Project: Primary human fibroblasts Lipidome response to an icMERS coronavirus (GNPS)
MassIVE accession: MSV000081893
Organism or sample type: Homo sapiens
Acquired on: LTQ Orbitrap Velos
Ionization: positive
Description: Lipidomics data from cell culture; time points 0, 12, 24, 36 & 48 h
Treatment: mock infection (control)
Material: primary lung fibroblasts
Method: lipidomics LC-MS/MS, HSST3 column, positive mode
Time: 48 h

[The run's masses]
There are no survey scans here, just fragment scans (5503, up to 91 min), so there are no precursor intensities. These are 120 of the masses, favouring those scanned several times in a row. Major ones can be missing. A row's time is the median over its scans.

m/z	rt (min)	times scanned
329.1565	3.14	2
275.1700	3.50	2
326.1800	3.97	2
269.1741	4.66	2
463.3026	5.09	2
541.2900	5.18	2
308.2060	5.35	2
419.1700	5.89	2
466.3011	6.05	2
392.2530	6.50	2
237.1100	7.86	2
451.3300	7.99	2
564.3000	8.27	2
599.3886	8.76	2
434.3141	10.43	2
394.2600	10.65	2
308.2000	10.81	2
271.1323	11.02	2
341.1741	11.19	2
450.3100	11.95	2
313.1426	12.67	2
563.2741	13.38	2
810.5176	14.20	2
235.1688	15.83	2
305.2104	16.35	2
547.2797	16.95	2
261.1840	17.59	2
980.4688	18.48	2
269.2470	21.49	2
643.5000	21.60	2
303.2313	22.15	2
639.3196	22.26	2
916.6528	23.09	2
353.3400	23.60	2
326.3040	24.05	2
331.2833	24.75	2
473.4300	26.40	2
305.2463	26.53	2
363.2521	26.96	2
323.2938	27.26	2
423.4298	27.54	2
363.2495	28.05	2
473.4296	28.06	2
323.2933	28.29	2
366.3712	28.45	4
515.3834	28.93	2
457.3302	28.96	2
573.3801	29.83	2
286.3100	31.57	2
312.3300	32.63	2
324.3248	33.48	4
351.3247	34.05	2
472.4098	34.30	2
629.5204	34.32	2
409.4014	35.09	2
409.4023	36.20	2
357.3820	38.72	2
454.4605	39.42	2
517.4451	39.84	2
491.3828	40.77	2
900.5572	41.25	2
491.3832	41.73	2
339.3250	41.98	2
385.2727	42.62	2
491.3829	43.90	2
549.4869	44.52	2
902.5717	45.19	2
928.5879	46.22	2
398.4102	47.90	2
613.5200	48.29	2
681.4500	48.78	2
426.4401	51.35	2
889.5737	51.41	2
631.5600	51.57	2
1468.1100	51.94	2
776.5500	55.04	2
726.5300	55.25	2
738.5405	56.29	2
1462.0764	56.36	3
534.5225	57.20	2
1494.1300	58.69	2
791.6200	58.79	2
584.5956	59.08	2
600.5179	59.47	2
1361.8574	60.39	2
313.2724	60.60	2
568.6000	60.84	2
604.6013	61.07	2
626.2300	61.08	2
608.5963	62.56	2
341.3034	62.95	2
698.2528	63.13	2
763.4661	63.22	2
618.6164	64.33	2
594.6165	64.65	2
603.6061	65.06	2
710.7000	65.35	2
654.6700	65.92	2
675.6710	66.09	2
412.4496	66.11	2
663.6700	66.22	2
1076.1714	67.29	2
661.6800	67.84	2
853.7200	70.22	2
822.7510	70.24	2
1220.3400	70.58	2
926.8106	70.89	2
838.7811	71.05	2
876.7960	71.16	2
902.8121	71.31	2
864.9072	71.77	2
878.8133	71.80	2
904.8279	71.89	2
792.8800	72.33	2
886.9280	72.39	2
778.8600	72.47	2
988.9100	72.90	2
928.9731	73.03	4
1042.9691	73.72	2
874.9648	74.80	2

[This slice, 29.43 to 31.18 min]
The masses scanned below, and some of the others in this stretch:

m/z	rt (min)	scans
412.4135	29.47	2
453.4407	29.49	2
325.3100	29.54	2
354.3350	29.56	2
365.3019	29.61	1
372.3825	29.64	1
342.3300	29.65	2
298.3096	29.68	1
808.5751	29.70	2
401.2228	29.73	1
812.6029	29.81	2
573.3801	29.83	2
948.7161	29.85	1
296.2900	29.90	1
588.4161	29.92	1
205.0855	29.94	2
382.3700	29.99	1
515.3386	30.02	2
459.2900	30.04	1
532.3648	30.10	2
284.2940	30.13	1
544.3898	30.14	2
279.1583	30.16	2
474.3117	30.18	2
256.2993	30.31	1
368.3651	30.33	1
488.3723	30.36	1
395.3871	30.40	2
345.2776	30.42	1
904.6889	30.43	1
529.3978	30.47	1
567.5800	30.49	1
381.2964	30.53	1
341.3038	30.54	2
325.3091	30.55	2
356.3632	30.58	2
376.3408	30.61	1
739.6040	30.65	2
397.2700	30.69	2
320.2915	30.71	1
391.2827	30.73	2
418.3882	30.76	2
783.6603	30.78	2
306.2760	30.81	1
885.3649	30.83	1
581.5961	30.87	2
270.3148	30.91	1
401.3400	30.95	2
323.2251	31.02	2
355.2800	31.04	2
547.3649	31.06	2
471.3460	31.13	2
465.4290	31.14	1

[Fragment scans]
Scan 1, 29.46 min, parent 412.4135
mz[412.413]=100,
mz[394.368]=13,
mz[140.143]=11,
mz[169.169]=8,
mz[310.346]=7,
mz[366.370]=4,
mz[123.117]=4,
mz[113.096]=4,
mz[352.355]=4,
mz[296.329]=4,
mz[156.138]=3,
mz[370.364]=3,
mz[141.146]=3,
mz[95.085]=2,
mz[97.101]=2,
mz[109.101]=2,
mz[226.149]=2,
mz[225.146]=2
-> Low-mass fragments fit 169.169 C10H21N2+, 156.138 C9H18NO+, 140.143 C9H18N+, 123.117 C9H15+, 109.101 C8H13+, 97.101 C7H13+, 95.085 C7H11+.

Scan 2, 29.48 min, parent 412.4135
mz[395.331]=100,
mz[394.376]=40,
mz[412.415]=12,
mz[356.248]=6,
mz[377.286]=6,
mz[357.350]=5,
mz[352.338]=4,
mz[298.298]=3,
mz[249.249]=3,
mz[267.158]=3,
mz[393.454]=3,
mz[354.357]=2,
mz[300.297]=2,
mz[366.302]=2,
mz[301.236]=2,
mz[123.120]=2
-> Tentative composition C26H54NO2+. Much of the strong signal is not assigned to this ion.

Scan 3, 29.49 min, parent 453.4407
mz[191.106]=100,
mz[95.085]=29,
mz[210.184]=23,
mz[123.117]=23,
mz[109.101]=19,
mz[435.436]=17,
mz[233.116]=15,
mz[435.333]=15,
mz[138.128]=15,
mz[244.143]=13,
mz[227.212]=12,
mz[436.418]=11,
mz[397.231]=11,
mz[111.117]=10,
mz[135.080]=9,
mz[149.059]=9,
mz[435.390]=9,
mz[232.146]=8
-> Tentative composition C28H57N2O2+. A better scan would help confirm this.

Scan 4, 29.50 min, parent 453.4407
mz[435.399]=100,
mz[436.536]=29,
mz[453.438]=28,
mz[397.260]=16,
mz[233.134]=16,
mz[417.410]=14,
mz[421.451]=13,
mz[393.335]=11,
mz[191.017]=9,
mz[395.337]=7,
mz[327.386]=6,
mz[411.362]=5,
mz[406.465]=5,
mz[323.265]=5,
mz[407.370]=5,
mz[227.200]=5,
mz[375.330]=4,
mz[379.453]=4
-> Tentative composition C28H57N2O2+. A better scan would help confirm this. Much of the strong signal is not assigned to this ion.

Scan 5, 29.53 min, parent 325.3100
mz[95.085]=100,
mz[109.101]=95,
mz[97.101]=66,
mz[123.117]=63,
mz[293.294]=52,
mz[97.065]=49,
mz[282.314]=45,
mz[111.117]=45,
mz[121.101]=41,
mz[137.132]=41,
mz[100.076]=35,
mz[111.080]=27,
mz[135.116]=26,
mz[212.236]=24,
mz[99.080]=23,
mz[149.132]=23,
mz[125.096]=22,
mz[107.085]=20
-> Ion C21H41O2+, likely [M+H]+ of C21H40O2; structure open. Estimated probability 0.83.
Peaks:
95.085 C7H11+
97.065 C6H9O+
97.101 C7H13+
99.080 C6H11O+
107.085 C8H11+
109.101 C8H13+
111.080 C7H11O+
111.117 C8H15+
121.101 C9H13+
123.117 C9H15+
125.096 C8H13O+
135.116 C10H15+
137.132 C10H17+ loss of C11H24O2
149.132 C11H17+

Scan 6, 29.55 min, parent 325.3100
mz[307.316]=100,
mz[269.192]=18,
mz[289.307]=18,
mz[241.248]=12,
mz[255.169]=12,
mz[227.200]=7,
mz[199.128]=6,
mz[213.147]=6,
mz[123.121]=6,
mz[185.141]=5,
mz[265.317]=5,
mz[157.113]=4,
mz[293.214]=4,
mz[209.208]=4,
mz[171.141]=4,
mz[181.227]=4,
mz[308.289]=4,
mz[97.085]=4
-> Tentative composition C21H41O2+. A better scan would help confirm this. Much of the strong signal is not assigned to this ion.

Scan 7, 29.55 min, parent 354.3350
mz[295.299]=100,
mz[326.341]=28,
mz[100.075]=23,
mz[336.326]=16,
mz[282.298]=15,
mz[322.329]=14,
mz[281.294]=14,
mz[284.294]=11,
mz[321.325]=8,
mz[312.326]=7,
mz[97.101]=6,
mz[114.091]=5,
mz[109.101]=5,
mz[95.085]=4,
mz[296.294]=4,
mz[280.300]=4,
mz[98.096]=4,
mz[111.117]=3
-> The ion is C22H44NO2+. Estimated probability 0.99.
Peaks:
95.085 C7H11+
97.101 C7H13+
100.075 C5H10NO+
109.101 C8H13+
114.091 C6H12NO+
284.294 C18H38NO+ loss of C4H6O
295.299 C20H39O+ loss of C2H5NO
312.326 C20H42NO+ loss of C2H2O
326.341 C21H44NO+ loss of CO
336.326 C22H42NO+ loss of H2O

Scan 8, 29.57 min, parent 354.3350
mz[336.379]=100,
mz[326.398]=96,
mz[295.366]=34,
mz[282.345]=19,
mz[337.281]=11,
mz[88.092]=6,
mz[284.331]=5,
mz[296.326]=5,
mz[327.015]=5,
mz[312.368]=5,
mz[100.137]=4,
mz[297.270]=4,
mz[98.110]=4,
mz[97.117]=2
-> The ion is C22H44NO2+. A better scan would help confirm this. Much of the strong signal is not assigned to this ion.

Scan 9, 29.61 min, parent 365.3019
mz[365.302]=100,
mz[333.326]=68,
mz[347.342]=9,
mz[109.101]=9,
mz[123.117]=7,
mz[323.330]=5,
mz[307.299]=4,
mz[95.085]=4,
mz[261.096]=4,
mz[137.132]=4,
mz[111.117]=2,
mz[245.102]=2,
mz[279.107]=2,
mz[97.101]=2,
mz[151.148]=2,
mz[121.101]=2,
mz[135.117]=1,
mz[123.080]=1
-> Low-mass fragments fit 137.132 C10H17+, 123.117 C9H15+, 109.101 C8H13+, 95.085 C7H11+.

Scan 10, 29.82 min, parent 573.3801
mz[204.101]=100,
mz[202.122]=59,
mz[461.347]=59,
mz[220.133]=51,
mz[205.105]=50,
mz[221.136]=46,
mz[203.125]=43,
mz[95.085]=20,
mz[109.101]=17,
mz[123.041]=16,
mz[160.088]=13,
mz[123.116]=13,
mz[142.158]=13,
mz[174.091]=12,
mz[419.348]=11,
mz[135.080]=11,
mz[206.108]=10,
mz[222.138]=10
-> Low-mass fragments fit 142.158 C9H20N+, 123.116 C9H15+, 109.101 C8H13+, 95.085 C7H11+.

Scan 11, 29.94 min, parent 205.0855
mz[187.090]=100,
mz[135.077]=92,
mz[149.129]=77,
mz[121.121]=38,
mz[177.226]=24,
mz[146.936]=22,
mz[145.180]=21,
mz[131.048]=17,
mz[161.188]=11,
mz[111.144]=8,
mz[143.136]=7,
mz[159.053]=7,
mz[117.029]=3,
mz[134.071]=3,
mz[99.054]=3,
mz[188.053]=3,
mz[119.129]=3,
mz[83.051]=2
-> The ion is C12H13O3+. A better scan would help confirm this. Much of the strong signal is not assigned to this ion.

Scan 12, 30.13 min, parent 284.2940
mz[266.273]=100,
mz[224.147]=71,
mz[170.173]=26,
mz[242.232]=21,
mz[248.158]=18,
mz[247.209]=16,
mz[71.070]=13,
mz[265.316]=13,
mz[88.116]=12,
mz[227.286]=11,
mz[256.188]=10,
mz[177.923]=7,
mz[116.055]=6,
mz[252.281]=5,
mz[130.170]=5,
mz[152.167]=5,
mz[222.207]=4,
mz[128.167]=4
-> Tentative composition C18H38NO+.

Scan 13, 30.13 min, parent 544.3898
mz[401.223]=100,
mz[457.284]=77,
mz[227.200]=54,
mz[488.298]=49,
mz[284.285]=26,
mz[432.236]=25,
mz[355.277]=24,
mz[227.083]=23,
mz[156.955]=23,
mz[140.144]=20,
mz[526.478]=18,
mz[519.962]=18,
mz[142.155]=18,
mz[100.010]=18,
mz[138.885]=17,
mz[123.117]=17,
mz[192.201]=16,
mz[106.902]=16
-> Low-mass fragments fit 140.144 C9H18N+, 123.117 C9H15+. Ranked ion formulas (unconfirmed): C33H55NO3P+, score 0.08.

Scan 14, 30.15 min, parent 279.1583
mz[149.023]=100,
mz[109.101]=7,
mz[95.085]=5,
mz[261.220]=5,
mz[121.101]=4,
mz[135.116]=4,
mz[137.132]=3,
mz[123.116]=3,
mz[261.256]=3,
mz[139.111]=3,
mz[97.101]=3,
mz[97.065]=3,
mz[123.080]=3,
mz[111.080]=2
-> Ion C16H23O4+, likely [M+H]+ of C16H22O4; structure open. Estimated probability 0.95. Class: Benzene and substituted derivatives.
Peaks:
95.085 C7H11+ loss of C9H12O4
109.101 C8H13+ loss of C8H10O4
121.101 C9H13+ loss of C7H10O4
135.116 C10H15+ loss of C6H8O4
149.023 C8H5O3+ loss of C8H18O

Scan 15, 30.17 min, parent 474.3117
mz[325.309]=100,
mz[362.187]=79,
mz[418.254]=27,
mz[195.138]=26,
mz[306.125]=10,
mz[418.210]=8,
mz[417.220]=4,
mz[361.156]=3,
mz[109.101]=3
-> Ranked ion formulas (unconfirmed): C28H45NO3P+, score 0.08.

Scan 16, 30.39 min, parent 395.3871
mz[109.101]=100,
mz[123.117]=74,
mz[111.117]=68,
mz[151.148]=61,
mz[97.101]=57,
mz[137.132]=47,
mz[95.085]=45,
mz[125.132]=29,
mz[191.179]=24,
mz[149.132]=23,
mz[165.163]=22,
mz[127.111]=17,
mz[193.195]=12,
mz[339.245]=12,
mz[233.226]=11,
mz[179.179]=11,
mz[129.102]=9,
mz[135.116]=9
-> Ion C26H51O2+, likely [M+H]+ of C26H50O2; structure open. Estimated probability 0.80.
Peaks:
95.085 C7H11+
97.101 C7H13+
109.101 C8H13+
111.117 C8H15+
123.117 C9H15+
125.132 C9H17+
127.111 C8H15O+
135.116 C10H15+
137.132 C10H17+
149.132 C11H17+
151.148 C11H19+
165.163 C12H21+
179.179 C13H23+
191.179 C14H23+
193.195 C14H25+

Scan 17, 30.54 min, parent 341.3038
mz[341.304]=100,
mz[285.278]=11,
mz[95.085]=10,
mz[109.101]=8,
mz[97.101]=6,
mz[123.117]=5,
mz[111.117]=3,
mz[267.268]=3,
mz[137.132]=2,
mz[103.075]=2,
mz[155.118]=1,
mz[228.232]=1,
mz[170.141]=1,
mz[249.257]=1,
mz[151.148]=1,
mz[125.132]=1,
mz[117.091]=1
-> The ion is C21H41O3+. Estimated probability 1.00. Class: Glycerolipids.
Peaks:
95.085 C7H11+
97.101 C7H13+
103.075 C5H11O2+
109.101 C8H13+
111.117 C8H15+
117.091 C6H13O2+
123.117 C9H15+
125.132 C9H17+
137.132 C10H17+
151.148 C11H19+ loss of C10H22O3
249.257 C18H33+ loss of C3H8O3
267.268 C18H35O+ loss of C3H6O2
285.278 C18H37O2+ loss of C3H4O
341.304 precursor

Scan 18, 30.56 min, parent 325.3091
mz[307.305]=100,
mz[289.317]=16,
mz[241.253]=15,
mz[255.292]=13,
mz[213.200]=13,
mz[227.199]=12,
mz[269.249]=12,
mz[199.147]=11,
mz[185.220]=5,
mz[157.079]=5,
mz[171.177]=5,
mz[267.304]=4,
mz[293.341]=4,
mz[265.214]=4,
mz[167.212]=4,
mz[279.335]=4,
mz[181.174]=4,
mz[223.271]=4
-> Tentative composition C21H41O2+. Much of the strong signal is not assigned to this ion.

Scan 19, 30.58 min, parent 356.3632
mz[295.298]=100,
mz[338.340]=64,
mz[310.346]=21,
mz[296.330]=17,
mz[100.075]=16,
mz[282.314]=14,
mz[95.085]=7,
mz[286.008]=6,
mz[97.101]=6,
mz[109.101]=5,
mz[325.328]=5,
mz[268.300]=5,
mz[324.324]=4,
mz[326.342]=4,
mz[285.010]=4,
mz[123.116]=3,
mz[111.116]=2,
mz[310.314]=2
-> Low-mass fragments fit 109.101 C8H13+, 97.101 C7H13+, 95.085 C7H11+.

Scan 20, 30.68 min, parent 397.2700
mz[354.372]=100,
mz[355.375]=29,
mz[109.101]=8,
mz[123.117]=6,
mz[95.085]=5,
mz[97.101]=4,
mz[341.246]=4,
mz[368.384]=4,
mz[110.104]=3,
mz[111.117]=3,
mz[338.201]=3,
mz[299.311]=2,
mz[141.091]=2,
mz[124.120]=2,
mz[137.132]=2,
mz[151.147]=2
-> Low-mass fragments fit 123.117 C9H15+, 109.101 C8H13+.

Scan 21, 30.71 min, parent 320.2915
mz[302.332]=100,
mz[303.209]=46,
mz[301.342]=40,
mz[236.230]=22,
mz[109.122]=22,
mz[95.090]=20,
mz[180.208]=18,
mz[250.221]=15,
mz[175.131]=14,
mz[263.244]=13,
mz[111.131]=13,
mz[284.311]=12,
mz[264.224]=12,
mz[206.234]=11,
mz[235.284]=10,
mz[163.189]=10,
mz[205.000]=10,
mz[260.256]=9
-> Unassigned.

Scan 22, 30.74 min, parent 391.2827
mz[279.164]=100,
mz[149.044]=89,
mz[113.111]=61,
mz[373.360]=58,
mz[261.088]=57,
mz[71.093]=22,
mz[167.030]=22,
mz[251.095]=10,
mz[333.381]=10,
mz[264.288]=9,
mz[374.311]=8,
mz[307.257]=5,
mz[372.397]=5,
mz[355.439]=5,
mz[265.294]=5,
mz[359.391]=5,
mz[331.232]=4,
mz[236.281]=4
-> Tentative composition C24H39O4+. Much of the strong signal is not assigned to this ion.

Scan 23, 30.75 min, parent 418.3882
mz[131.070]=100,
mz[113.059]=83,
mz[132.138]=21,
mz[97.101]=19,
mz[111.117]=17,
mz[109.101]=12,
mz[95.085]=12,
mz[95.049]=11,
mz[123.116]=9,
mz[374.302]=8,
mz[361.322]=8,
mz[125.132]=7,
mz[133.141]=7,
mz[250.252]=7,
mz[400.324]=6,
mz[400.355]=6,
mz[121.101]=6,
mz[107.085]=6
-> Ranked ion formulas (unconfirmed): C24H52NO4+, score 0.57. Under C24H52NO4+: assigned product ions: 131.070 C6H11O3+, 125.132 C9H17+, 123.116 C9H15+, 121.101 C9H13+, 113.059 C6H9O2+, 111.117 C8H15+, 109.101 C8H13+, 107.085 C8H11+, 97.101 C7H13+, 95.085 C7H11+, 95.049 C6H7O+.

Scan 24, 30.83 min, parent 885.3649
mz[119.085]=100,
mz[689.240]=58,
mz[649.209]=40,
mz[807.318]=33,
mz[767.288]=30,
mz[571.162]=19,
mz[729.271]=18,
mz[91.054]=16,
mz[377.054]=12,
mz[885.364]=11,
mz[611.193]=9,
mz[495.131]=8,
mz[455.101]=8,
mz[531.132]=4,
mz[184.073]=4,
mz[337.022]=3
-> Ion C53H59O8P2+, likely [M+H]+ of C53H58O8P2; structure open. Estimated probability 0.74.
Peaks:
91.054 C7H7+
119.085 C9H11+
377.054 C14H19O8P2+
495.131 C23H29O8P2+
611.193 C32H37O8P2+
729.271 C41H47O8P2+ loss of C12H12
807.318 C47H53O8P2+ loss of C6H6
885.364 precursor
Ranked candidates for C53H58O8P2 [M+H]+:
CC(C)(c1ccccc1)c1ccc(OP2(=O)OCC3(CO2)COP(=O)(Oc2ccc(C(C)(C)c4ccccc4)cc2C(C)(C)c2ccccc2)OC3)c(C(C)(C)c2ccccc2)c1 (41%)
none of these (59%)

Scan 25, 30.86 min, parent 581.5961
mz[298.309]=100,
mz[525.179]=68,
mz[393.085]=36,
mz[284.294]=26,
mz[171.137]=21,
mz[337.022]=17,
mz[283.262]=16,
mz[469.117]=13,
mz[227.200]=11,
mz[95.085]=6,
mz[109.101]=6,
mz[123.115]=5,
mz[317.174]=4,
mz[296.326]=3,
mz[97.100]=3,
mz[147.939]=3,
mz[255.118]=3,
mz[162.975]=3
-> Low-mass fragments fit 109.101 C8H13+, 95.085 C7H11+.

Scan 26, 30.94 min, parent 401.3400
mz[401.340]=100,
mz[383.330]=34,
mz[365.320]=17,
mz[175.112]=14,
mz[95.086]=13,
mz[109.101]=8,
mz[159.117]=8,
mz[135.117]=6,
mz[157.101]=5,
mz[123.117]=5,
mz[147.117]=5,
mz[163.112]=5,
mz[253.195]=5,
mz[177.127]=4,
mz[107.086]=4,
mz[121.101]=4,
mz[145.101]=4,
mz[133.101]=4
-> Ion C27H45O2+, likely [M+H]+ of C27H44O2; structure open. Estimated probability 0.90. Class: Steroids and steroid derivatives.
Peaks:
95.086 C7H11+
107.086 C8H11+
109.101 C8H13+
121.101 C9H13+
123.117 C9H15+
133.101 C10H13+
135.117 C10H15+
145.101 C11H13+
147.117 C11H15+
157.101 C12H13+
159.117 C12H15+
163.112 C11H15O+
175.112 C12H15O+
177.127 C12H17O+
365.320 C27H41+ loss of 2 H2O
383.330 C27H43O+ loss of H2O
401.340 precursor
Ranked candidates for C27H44O2 [M+H]+:
CC(C)CCCC(C)C1CCC2C3CC(O)C4=CC(=O)CCC4(C)C3CCC12C (15%)
CC(C)CCCC(C)C1CCC2C3CCC45OC4C(=O)CCC5(C)C3CCC12C (8%)
CC(C)CCCC(C)C1CCC2C3C(O)CC4=CCC(=O)CC4(C)C3CCC12C (7%)
none of these (70%)

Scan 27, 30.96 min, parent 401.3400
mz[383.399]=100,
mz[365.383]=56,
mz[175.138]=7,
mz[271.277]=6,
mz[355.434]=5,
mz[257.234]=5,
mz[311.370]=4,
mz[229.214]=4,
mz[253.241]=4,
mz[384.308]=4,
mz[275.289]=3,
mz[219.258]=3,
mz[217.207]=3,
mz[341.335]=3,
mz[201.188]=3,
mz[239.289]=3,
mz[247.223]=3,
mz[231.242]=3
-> The ion is C27H45O2+. A better scan would help confirm this. Much of the strong signal is not assigned to this ion.

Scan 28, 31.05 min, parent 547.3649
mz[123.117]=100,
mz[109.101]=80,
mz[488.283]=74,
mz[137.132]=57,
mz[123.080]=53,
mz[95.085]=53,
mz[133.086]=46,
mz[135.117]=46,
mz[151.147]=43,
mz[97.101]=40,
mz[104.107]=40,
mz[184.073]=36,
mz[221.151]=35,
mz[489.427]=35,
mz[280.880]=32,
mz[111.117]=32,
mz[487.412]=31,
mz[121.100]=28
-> Low-mass fragments fit 151.147 C11H19+, 137.132 C10H17+, 135.117 C10H15+, 133.086 C6H13O3+, 123.117 C9H15+, 121.100 C9H13+, 111.117 C8H15+, 109.101 C8H13+, 104.107 C5H14NO+, 97.101 C7H13+, 95.085 C7H11+. Often a marker: 133.086 (polyethylene glycol unit), 104.107 (choline); isomers are possible.

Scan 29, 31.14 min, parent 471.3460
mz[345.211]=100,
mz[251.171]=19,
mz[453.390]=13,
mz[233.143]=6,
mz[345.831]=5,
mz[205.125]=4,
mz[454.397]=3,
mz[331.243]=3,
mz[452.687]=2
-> The ion is C30H47O4+. A better scan would help confirm this. Much of the strong signal is not assigned to this ion.

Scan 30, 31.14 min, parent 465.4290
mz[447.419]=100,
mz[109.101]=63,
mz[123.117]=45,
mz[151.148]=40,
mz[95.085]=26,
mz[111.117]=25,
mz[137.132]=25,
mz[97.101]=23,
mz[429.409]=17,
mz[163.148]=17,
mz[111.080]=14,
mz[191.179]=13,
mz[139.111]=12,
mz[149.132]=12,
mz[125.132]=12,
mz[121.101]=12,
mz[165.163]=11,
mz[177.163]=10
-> The ion is C30H57O3+. Estimated probability 0.97.
Peaks:
95.085 C7H11+
97.101 C7H13+
109.101 C8H13+
111.080 C7H11O+
111.117 C8H15+
121.101 C9H13+
123.117 C9H15+
125.132 C9H17+
137.132 C10H17+
139.111 C9H15O+
149.132 C11H17+
151.148 C11H19+
163.148 C12H19+
165.163 C12H21+
177.163 C13H21+
191.179 C14H23+
429.409 C30H53O+ loss of 2 H2O
447.419 C30H55O2+ loss of H2O

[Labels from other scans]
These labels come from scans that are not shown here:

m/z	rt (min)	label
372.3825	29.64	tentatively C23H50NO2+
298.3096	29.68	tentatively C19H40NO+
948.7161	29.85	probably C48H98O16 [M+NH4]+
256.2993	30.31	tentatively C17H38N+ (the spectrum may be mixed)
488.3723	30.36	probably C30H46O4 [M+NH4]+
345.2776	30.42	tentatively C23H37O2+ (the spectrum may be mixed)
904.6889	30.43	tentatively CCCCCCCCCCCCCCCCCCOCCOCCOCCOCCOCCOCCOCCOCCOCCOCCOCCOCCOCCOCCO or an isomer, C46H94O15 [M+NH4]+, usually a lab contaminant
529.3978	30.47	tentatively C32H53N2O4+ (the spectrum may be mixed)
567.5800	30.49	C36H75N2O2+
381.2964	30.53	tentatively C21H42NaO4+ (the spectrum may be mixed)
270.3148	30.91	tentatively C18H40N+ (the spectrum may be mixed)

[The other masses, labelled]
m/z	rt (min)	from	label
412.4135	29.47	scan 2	tentatively C26H54NO2+ (the spectrum may be mixed)
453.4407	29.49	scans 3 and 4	tentatively C28H57N2O2+
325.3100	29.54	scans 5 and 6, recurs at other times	probably C21H40O2 [M+H]+ (perhaps background, or a peak's tail)
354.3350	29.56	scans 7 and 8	C22H44NO2+
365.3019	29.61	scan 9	no label
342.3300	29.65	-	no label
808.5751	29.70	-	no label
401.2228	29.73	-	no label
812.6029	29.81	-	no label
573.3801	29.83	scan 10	no label
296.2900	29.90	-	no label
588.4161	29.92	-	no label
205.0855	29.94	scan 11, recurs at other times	probably C12H13O3+ (the spectrum may be mixed) (perhaps background, or a peak's tail)
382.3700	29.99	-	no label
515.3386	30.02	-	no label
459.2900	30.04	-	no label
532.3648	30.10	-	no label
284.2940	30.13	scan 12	tentatively C18H38NO+
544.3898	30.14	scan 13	no label
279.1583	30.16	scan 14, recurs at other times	probably C16H22O4 [M+H]+ (perhaps background, or a peak's tail)
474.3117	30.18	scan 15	no label
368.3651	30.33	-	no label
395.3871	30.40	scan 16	probably C26H50O2 [M+H]+
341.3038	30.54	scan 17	C21H41O3+
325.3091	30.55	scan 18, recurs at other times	tentatively C21H41O2+ (the spectrum may be mixed) (perhaps background, or a peak's tail)
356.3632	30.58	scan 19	no label
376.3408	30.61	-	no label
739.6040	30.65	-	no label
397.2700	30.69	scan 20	no label
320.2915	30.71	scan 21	no label
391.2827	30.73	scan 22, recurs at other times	tentatively C24H39O4+ (the spectrum may be mixed) (perhaps background, or a peak's tail)
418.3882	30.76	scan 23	no label
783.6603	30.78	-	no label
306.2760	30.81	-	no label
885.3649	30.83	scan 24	probably C53H58O8P2 [M+H]+
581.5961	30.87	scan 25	no label
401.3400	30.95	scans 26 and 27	probably C27H44O2 [M+H]+
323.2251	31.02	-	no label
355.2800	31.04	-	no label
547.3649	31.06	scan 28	no label
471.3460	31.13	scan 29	probably C30H47O4+ (the spectrum may be mixed)
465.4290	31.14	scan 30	C30H57O3+